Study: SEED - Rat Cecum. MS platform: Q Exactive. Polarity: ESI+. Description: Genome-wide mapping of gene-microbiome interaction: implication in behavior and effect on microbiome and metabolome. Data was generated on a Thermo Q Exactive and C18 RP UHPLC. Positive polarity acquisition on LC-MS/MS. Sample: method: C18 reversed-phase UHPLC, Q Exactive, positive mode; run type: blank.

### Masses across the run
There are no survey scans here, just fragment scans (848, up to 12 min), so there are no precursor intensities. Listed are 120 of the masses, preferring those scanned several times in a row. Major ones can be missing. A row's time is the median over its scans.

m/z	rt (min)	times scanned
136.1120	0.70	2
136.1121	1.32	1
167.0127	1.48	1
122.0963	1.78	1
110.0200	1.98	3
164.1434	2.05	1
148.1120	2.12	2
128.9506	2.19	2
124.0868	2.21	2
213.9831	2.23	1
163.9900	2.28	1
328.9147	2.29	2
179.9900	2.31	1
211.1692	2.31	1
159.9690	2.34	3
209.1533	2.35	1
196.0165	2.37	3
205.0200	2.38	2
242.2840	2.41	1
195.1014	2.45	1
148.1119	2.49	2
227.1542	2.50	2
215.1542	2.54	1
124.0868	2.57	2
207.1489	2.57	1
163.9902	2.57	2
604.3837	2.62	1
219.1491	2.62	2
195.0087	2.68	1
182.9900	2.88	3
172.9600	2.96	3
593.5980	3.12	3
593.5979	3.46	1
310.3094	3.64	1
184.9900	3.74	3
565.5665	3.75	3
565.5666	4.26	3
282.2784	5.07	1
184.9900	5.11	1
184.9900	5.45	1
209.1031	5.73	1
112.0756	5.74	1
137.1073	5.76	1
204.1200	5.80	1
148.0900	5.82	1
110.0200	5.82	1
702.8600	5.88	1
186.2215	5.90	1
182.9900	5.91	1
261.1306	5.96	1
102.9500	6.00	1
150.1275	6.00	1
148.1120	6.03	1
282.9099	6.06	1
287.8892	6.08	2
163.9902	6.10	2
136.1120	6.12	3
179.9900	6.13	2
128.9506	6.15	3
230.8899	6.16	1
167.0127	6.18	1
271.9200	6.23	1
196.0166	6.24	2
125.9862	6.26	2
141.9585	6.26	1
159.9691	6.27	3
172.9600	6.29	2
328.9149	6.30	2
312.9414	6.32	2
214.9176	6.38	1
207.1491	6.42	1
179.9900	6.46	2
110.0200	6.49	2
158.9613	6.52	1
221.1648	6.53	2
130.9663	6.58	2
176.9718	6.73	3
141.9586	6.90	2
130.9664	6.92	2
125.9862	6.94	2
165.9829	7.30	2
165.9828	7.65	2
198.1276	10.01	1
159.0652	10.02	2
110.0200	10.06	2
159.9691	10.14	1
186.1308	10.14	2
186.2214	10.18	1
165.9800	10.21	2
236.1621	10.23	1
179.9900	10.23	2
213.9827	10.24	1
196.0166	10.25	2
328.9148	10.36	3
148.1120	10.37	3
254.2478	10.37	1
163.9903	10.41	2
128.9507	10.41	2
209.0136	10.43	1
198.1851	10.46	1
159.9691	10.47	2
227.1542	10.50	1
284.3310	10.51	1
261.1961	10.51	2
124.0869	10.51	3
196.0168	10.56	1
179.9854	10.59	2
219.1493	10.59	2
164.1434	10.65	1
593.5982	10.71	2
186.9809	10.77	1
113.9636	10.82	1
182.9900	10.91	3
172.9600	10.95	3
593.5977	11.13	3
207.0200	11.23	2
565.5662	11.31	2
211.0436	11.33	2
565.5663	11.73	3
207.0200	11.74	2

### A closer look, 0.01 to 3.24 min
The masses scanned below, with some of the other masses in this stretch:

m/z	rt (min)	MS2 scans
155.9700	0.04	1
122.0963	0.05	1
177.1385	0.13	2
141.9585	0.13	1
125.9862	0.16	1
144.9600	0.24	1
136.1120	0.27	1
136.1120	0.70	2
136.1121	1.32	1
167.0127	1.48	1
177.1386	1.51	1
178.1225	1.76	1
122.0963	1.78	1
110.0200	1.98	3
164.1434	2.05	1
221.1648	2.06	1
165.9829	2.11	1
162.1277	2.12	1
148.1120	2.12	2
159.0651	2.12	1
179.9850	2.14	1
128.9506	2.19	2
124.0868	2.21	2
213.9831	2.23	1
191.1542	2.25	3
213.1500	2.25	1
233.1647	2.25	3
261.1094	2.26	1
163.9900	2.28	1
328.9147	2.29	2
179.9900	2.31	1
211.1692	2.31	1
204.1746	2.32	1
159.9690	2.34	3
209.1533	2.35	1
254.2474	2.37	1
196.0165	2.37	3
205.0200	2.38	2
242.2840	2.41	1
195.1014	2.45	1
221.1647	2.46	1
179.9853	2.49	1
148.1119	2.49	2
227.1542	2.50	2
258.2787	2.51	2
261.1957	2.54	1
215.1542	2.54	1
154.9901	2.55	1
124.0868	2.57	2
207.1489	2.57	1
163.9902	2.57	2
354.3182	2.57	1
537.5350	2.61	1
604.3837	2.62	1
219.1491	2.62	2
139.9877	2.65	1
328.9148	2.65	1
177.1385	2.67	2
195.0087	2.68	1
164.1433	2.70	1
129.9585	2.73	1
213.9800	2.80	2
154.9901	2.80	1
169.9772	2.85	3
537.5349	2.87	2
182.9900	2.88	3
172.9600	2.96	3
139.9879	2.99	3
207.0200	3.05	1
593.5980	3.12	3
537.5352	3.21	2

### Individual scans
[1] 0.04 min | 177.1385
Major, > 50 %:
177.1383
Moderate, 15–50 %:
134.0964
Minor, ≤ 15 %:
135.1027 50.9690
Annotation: C11H17N2+; most likely C11H16N2 as [M+H]+. No structure assigned. A better scan would help confirm this.
Peak formulas, by exact mass: 134.0964 = C9H12N+ (C2H5N lost); 177.1383 = C11H17N2+ precursor

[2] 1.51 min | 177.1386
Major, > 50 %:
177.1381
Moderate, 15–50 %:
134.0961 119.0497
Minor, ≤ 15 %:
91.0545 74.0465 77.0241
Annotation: Composition C11H17N2+; not identified further.
Peak formulas, by exact mass: 91.0545 = C7H7+ (C4H10N2 lost); 134.0961 = C9H12N+ (C2H5N lost); 177.1381 = C11H17N2+ precursor
Possible structures for C11H16N2 [M+H]+ (probability): 1-methyl-3-phenylpiperazine, CN1CCNC(c2ccccc2)C1: 0.15; 1-(3-Methylphenyl)piperazine, Cc1cccc(N2CCNCC2)c1: 0.10; 1-(4-methylphenyl)piperazine, Cc1ccc(N2CCNCC2)cc1: 0.03; other: 0.72

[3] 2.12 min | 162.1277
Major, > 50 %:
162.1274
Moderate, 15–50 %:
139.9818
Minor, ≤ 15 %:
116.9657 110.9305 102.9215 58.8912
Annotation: Tentative composition C11H16N+. Possibly formed in the source.

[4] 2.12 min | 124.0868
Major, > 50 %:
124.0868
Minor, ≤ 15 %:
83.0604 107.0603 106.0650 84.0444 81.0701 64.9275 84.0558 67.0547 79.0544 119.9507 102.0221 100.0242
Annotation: Composition C6H10N3+; not identified further. Likely class: Diazines.
Peak formulas, by exact mass: 67.0547 = C5H7+ (CH3N3 lost); 83.0604 = C4H7N2+ (C2H3N lost); 84.0558 = C3H6N3+ (C3H4 lost); 107.0603 = C6H7N2+ (NH3 lost); 124.0868 = C6H10N3+ precursor

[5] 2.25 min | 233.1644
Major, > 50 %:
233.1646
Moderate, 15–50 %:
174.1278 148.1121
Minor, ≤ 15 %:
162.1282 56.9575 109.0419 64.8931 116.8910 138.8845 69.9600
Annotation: Composition C14H21N2O+; not identified further.
Peak formulas, by exact mass: 148.1121 = C10H14N+ (C4H7NO lost); 162.1282 = C11H16N+ (C3H5NO lost); 174.1278 = C12H16N+ (C2H5NO lost); 233.1646 = C14H21N2O+ precursor

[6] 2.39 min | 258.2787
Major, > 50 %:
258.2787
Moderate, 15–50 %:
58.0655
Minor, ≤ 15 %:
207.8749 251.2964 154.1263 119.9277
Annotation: Composition C16H36NO+; not identified further.
Peak formulas, by exact mass: 58.0655 = C3H8N+; 258.2787 = C16H36NO+ precursor

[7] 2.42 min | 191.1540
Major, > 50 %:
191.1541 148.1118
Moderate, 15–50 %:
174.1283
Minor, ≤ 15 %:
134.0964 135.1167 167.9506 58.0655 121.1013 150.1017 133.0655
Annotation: C12H19N2+; most likely C12H18N2 as [M+H]+. No structure assigned.
Peak formulas, by exact mass: 134.0964 = C9H12N+ (C3H7N lost); 135.1167 = C10H15+ (C2H4N2 lost); 148.1118 = C10H14N+ (C2H5N lost); 174.1283 = C12H16N+ (NH3 lost); 191.1541 = C12H19N2+ precursor

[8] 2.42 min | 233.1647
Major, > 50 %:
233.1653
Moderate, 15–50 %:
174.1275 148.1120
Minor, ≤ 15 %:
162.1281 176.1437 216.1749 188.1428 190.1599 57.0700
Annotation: C14H21N2O+; most likely C14H20N2O as [M+H]+. No structure assigned.
Peak formulas, by exact mass: 57.0700 = C4H9+; 148.1120 = C10H14N+ (C4H7NO lost); 162.1281 = C11H16N+ (C3H5NO lost); 174.1275 = C12H16N+ (C2H5NO lost); 176.1437 = C12H18N+ (C2H3NO lost); 188.1428 = C13H18N+ (CH3NO lost); 190.1599 = C13H20N+ (HNCO lost); 233.1653 = C14H21N2O+ precursor

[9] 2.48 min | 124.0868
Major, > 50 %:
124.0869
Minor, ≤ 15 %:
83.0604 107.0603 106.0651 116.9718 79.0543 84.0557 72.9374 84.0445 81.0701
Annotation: Composition C6H10N3+; not identified further.
Peak formulas, by exact mass: 83.0604 = C4H7N2+ (C2H3N lost); 84.0557 = C3H6N3+ (C3H4 lost); 107.0603 = C6H7N2+ (NH3 lost); 124.0869 = C6H10N3+ precursor

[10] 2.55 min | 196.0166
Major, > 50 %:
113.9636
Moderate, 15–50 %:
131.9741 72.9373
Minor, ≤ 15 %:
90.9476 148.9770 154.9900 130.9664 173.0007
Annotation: Reads as inorganic or metal-containing ion.

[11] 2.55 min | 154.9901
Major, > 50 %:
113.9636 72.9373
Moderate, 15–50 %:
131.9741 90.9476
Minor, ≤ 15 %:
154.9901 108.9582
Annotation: Reads as inorganic or metal-containing ion.

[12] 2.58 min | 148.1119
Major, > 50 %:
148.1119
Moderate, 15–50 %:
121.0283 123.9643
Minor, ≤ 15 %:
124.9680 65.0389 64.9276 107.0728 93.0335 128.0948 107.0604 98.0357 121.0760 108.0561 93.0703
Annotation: Composition C10H14N+; not identified further. Possibly formed in the source.

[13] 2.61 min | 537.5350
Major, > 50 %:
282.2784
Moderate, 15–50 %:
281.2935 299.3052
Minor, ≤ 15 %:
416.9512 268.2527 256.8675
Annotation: C34H69N2O2+; most likely C34H68N2O2 as [M+H]+. No structure assigned. Likely class: Fatty Acyls.
Peak formulas, by exact mass: 282.2784 = C18H36NO+; 299.3052 = C18H39N2O+
Possible structures for C34H68N2O2 [M+H]+ (probability): N-[2-(hexadecanoylamino)ethyl]hexadecanamide, CCCCCCCCCCCCCCCC(=O)NCCNC(=O)CCCCCCCCCCCCCCC: 0.57; 2-hexyl-N-[2-(2-hexyldecanoylamino)ethyl]decanamide, CCCCCCCCC(CCCCCC)C(=O)NCCNC(=O)C(CCCCCC)CCCCCCCC: 0.04; other: 0.39

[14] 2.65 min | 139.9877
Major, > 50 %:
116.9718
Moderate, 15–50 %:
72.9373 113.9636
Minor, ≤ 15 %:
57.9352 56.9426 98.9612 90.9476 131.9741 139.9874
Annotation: Reads as inorganic or metal-containing ion.

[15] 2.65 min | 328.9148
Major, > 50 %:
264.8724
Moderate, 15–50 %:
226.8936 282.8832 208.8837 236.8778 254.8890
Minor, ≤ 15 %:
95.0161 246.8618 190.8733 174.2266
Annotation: Reads as inorganic or metal-containing ion.

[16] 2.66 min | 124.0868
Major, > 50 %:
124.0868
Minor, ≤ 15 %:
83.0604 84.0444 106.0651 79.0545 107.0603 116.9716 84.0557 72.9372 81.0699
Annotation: Composition C6H10N3+; not identified further.

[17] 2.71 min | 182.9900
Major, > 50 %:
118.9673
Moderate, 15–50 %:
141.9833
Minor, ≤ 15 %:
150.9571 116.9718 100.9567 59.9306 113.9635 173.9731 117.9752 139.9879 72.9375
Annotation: Reads as inorganic or metal-containing ion.

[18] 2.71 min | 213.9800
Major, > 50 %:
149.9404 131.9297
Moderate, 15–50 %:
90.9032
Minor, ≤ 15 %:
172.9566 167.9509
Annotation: Reads as inorganic or metal-containing ion.

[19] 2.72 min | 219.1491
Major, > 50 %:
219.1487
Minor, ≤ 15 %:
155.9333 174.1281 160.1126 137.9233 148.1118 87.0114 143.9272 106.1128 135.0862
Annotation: Tentative composition C13H19N2O+.

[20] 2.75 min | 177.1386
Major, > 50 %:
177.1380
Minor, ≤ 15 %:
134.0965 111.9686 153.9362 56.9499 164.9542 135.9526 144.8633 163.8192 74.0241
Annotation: Tentative composition C11H17N2+.

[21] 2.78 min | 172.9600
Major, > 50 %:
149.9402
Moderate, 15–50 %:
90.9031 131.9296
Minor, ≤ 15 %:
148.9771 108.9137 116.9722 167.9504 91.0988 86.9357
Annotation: Reads as inorganic or metal-containing ion.

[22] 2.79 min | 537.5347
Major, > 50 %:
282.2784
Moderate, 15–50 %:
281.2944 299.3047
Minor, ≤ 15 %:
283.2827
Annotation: C34H69N2O2+; most likely C34H68N2O2 as [M+H]+. No structure assigned. Likely class: Fatty Acyls.
Peak formulas, by exact mass: 281.2944 = C18H37N2+; 282.2784 = C18H36NO+; 299.3047 = C18H39N2O+
Possible structures for C34H68N2O2 [M+H]+ (probability): N-[2-(hexadecanoylamino)ethyl]hexadecanamide, CCCCCCCCCCCCCCCC(=O)NCCNC(=O)CCCCCCCCCCCCCCC: 0.58; other: 0.42

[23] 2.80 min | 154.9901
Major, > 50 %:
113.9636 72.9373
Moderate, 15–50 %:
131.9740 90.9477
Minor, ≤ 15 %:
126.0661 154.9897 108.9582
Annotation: Reads as inorganic or metal-containing ion.

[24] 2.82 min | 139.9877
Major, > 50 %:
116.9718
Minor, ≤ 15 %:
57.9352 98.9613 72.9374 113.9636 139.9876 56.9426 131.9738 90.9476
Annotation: Reads as inorganic or metal-containing ion.

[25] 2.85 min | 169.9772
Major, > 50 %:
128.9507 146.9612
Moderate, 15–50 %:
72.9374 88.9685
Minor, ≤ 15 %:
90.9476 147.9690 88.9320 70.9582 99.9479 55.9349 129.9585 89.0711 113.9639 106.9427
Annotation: Reads as inorganic or metal-containing ion.

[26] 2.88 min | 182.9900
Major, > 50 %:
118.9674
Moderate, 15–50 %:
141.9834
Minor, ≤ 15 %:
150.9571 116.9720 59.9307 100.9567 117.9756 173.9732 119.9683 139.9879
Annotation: Reads as inorganic or metal-containing ion.

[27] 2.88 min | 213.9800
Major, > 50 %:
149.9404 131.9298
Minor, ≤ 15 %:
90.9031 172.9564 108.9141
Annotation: Reads as inorganic or metal-containing ion.

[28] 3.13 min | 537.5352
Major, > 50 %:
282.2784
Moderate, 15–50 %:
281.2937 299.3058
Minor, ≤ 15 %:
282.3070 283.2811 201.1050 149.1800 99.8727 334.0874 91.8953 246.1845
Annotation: C34H69N2O2+; most likely C34H68N2O2 as [M+H]+. No structure assigned. Likely class: Fatty Acyls.
Peak formulas, by exact mass: 281.2937 = C18H37N2+; 282.2784 = C18H36NO+; 299.3058 = C18H39N2O+
Possible structures for C34H68N2O2 [M+H]+ (probability): N-[2-(hexadecanoylamino)ethyl]hexadecanamide, CCCCCCCCCCCCCCCC(=O)NCCNC(=O)CCCCCCCCCCCCCCC: 0.57; other: 0.43

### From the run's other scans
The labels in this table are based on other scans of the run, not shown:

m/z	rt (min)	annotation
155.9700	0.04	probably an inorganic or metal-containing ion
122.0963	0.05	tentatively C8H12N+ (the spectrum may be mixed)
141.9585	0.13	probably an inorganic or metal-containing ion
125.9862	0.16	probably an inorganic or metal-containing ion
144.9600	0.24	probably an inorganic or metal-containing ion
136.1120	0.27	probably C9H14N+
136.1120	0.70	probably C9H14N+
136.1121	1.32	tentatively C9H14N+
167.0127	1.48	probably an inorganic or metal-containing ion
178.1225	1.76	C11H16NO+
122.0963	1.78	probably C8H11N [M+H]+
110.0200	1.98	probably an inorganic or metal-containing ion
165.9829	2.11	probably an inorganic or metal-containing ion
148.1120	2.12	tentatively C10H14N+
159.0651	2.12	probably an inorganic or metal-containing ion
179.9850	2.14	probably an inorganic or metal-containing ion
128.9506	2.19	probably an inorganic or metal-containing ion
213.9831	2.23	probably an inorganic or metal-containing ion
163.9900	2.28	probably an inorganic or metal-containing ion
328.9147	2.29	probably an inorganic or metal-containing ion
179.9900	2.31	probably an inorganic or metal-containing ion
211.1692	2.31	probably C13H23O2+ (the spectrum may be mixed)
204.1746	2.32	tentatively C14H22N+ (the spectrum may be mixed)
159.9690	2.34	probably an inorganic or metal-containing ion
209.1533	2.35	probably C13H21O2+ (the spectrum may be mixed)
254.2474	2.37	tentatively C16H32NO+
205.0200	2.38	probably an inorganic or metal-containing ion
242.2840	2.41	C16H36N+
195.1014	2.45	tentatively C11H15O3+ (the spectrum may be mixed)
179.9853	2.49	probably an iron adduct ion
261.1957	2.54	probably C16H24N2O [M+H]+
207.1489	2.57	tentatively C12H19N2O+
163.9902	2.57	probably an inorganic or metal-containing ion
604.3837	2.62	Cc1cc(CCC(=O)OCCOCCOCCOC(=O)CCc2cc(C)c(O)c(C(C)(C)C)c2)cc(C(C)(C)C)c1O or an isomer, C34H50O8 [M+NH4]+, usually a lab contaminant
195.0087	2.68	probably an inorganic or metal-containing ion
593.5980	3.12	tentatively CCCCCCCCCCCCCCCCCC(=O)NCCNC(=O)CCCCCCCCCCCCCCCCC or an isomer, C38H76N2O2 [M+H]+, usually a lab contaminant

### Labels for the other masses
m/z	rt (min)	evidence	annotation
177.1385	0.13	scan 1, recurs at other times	probably C11H16N2 [M+H]+ (perhaps background, or a peak's tail)
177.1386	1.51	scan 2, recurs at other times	C11H17N2+ (perhaps background, or a peak's tail)
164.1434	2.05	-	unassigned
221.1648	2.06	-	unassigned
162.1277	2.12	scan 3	tentatively C11H16N+
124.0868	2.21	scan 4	C6H10N3+
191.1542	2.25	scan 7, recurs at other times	probably C12H18N2 [M+H]+ (perhaps background, or a peak's tail)
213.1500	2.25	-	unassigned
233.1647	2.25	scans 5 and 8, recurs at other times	probably C14H20N2O [M+H]+ (perhaps background, or a peak's tail)
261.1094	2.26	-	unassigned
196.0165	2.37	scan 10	probably an inorganic or metal-containing ion
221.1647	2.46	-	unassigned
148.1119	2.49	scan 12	probably C10H14N+
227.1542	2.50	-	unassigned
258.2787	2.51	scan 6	C16H36NO+
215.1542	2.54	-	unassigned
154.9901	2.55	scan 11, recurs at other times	probably an inorganic or metal-containing ion (perhaps background, or a peak's tail)
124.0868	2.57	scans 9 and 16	C6H10N3+
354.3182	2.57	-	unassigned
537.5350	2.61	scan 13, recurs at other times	probably C34H68N2O2 [M+H]+ (perhaps background, or a peak's tail)
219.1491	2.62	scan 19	tentatively C13H19N2O+
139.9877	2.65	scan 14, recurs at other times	probably an inorganic or metal-containing ion (perhaps background, or a peak's tail)
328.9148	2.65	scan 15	probably an inorganic or metal-containing ion
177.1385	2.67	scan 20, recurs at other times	tentatively C11H17N2+ (perhaps background, or a peak's tail)
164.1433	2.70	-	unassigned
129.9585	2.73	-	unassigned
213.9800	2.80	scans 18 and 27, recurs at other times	probably an inorganic or metal-containing ion (perhaps background, or a peak's tail)
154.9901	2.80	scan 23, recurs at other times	probably an inorganic or metal-containing ion (perhaps background, or a peak's tail)
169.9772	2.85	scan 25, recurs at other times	probably an inorganic or metal-containing ion (perhaps background, or a peak's tail)
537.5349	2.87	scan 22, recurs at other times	probably C34H68N2O2 [M+H]+ (perhaps background, or a peak's tail)
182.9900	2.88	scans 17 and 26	probably an inorganic or metal-containing ion
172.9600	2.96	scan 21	probably an inorganic or metal-containing ion
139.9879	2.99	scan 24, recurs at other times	probably an inorganic or metal-containing ion (perhaps background, or a peak's tail)
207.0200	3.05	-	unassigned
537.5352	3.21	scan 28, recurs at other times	probably C34H68N2O2 [M+H]+ (perhaps background, or a peak's tail)